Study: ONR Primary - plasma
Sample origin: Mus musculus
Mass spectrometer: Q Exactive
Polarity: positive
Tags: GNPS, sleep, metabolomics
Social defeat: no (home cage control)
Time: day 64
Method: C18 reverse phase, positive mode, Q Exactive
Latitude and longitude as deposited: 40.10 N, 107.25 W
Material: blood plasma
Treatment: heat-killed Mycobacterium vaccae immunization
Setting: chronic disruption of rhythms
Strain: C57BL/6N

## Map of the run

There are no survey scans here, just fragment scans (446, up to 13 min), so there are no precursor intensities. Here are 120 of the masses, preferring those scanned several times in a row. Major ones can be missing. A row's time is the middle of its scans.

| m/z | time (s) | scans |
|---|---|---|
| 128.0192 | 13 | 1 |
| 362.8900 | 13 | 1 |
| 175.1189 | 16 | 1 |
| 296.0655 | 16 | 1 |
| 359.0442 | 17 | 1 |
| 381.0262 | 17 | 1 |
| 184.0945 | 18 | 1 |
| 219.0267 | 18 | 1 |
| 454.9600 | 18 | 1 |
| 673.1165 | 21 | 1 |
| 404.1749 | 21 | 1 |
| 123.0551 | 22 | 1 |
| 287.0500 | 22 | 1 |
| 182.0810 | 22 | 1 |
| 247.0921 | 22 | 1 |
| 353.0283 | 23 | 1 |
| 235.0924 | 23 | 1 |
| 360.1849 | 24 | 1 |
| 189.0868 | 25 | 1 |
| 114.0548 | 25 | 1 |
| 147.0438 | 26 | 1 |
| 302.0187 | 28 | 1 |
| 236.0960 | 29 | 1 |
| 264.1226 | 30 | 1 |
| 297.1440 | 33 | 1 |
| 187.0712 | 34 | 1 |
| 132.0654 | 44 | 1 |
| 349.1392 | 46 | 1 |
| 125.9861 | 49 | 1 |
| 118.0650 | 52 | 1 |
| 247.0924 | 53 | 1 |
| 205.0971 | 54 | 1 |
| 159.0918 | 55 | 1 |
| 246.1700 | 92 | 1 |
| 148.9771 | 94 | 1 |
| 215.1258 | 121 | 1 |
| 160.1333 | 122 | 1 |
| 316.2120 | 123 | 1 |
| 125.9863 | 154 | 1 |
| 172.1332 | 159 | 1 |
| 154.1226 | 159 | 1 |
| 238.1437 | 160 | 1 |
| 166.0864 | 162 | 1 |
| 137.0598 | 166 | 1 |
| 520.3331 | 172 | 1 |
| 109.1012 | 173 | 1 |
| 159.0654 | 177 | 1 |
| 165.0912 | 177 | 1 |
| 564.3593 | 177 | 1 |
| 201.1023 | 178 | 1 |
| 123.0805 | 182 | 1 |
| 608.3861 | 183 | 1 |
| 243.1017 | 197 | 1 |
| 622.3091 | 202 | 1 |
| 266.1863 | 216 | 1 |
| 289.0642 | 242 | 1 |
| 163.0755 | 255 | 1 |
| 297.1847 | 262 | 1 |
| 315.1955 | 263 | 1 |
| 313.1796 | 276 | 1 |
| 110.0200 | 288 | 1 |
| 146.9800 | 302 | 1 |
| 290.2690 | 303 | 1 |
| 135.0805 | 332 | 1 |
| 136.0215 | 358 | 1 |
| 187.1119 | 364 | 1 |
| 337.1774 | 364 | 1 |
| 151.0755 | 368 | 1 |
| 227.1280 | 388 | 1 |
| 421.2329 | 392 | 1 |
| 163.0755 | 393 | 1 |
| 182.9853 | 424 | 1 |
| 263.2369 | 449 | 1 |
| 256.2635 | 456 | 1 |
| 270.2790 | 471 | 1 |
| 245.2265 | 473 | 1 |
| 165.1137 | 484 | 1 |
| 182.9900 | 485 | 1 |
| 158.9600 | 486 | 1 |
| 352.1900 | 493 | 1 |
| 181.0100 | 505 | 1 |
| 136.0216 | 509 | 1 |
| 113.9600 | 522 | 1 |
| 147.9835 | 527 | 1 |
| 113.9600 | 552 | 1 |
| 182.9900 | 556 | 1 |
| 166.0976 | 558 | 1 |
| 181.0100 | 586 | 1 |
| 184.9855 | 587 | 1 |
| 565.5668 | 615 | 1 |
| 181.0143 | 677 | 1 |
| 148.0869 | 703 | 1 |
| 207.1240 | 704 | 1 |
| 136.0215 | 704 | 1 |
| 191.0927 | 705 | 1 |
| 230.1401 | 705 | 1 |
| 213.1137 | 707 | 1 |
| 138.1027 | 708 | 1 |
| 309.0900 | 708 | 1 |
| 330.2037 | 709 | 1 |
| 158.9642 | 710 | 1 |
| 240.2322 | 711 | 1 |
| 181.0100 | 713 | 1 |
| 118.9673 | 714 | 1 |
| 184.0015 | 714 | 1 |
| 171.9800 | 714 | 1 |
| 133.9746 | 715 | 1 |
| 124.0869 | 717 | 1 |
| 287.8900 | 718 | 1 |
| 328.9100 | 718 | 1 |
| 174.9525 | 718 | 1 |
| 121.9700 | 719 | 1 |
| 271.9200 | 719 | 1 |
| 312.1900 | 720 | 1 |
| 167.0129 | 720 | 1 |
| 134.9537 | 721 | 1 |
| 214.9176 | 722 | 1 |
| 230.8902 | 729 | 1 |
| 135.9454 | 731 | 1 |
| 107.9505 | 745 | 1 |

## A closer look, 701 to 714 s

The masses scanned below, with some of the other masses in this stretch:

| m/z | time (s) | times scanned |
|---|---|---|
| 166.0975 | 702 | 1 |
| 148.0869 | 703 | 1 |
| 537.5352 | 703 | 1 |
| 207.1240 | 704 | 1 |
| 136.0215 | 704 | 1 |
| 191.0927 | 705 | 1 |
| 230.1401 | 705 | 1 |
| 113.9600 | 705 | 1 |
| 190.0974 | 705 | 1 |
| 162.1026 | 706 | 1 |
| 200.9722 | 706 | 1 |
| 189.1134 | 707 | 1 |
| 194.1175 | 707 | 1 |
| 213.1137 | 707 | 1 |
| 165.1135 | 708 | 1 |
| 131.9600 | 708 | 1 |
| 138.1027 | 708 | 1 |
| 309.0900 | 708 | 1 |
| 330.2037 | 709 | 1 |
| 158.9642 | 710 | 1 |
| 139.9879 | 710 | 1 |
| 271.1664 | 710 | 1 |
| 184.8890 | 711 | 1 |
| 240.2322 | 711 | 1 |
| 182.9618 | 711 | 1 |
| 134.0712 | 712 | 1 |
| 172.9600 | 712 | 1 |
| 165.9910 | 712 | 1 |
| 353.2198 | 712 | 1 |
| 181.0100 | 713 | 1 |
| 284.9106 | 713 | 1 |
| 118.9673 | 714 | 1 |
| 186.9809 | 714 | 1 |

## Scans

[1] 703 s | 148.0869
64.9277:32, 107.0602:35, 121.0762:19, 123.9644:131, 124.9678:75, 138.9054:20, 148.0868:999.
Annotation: Best ion formula, uncertain: C8H10N3+.

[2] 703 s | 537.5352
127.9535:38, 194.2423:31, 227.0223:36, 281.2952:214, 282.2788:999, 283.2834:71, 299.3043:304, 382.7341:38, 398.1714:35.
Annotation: [M+H]+ of C34H68N2O2; a weak lead is N-[2-(hexadecanoylamino)ethyl]hexadecanamide, CCCCCCCCCCCCCCCC(=O)NCCNC(=O)CCCCCCCCCCCCCCC or something close to it. (p = 0.67). Class: Fatty Acyls.
Peaks:
- 281.2952 C18H37N2+
- 282.2788 C18H36NO+
- 299.3043 C18H39N2O+

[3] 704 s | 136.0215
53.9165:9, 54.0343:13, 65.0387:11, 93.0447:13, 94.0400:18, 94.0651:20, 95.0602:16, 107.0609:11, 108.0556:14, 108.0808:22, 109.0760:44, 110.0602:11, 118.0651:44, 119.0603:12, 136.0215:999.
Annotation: Not annotated.

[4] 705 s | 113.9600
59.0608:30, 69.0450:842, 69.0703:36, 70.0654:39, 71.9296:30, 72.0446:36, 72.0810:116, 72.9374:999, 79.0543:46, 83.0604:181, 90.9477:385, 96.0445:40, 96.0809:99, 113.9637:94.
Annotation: Likely inorganic or metal-containing ion. A better scan would help confirm this. (p = 0.77)

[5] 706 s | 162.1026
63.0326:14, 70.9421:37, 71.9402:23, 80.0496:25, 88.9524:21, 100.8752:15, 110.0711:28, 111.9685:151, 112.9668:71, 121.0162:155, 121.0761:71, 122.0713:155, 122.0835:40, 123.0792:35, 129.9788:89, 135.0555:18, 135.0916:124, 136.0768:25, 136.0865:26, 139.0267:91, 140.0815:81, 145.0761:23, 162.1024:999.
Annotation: Composition C9H12N3+; not identified further. A better scan would help confirm this.

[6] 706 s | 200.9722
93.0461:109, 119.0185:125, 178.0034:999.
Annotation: Likely inorganic or metal-containing ion. A better scan would help confirm this. (p = 0.78)

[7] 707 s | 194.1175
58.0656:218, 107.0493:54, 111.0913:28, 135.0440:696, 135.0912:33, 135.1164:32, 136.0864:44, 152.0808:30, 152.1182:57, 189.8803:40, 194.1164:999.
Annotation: C11H16NO2+; most likely C11H15NO2 as [M+H]+. No structure assigned. A better scan would help confirm this. (p = 0.73).
Peaks:
- 58.0656 C3H8N+
- 107.0493 C7H7O+ (C4H9NO lost)
- 135.0440 C8H7O2+ (C3H9N lost)
- 135.1164 C10H15+ (CHNO2 lost)
- 194.1164 C11H16NO2+ (precursor)

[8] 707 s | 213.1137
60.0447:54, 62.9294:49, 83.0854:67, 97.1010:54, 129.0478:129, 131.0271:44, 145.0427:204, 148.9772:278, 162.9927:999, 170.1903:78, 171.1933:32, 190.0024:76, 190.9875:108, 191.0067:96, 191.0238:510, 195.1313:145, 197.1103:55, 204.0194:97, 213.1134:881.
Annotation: Best ion formula, uncertain: C12H13N4+. This ion alone may not settle the call. Some main peaks are unassigned, so the spectrum may be mixed.

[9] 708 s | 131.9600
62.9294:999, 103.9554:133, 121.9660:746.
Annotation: Likely inorganic or metal-containing ion. (p = 0.80)

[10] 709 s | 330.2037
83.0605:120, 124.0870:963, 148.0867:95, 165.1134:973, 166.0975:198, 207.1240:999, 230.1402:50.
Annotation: Formula candidates: C16H24N7O+, score 0.16. Low-mass fragments fit 166.0975 C8H12N3O+, 165.1134 C8H13N4+, 124.0870 C6H10N3+, 83.0605 C4H7N2+.

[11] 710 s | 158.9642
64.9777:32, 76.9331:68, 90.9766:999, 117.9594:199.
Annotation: Likely salt cluster ion. (p = 0.80)

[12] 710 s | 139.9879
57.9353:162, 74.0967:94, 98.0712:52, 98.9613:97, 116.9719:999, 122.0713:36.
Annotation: Probably not a sample metabolite as such: nickel adduct ion, NiC4H6N2+. (p = 0.60)

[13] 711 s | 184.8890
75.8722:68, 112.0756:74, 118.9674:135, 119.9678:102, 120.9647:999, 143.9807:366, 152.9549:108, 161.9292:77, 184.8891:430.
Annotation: Likely inorganic or metal-containing ion. (p = 0.80)

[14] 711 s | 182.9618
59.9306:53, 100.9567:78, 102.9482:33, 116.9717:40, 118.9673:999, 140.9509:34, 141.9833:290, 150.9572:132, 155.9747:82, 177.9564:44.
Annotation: Likely inorganic or metal-containing ion. (p = 0.80)

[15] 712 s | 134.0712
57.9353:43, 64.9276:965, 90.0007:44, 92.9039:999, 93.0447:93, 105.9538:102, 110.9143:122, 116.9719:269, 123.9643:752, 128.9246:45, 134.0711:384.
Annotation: Likely inorganic or metal-containing ion. (p = 0.80)

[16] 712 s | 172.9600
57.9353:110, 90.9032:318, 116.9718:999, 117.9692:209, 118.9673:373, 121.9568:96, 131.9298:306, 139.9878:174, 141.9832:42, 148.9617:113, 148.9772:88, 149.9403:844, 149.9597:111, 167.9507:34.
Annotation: Likely inorganic or metal-containing ion. (p = 0.80)

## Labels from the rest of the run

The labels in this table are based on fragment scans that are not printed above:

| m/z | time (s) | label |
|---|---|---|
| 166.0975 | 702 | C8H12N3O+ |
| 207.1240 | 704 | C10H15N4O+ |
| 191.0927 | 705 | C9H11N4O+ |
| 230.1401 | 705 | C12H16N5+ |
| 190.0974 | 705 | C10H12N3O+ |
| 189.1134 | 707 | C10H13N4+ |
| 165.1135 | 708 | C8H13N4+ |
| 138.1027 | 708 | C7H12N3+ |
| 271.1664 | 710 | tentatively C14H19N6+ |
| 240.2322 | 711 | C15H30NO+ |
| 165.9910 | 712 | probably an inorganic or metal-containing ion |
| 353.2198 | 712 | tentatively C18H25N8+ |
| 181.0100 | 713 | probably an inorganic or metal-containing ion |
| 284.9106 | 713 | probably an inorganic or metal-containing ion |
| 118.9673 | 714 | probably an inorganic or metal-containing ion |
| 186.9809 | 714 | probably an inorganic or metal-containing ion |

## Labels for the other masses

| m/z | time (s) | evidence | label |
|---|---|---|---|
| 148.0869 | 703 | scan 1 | tentatively C8H10N3+ |
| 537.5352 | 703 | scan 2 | tentatively N-[2-(hexadecanoylamino)ethyl]hexadecanamide or an isomer, C34H68N2O2 [M+H]+, usually a lab contaminant |
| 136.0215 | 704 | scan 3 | unassigned |
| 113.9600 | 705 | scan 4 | probably an inorganic or metal-containing ion |
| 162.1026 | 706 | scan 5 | probably C9H12N3+ |
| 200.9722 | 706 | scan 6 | probably an inorganic or metal-containing ion |
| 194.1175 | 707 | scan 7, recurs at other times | probably C11H15NO2 [M+H]+ (perhaps background, or a peak's tail) |
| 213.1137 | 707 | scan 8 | tentatively C12H13N4+ (the spectrum may be mixed) |
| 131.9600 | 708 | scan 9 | probably an inorganic or metal-containing ion |
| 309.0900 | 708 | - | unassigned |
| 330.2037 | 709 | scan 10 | unassigned |
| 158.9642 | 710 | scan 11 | probably a salt cluster ion |
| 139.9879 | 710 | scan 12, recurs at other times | probably a nickel adduct ion (perhaps background, or a peak's tail) |
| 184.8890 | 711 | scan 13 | probably an inorganic or metal-containing ion |
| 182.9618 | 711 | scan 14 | probably an inorganic or metal-containing ion |
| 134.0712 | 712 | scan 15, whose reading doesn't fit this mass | unassigned |
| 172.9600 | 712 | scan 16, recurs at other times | probably an inorganic or metal-containing ion (perhaps background, or a peak's tail) |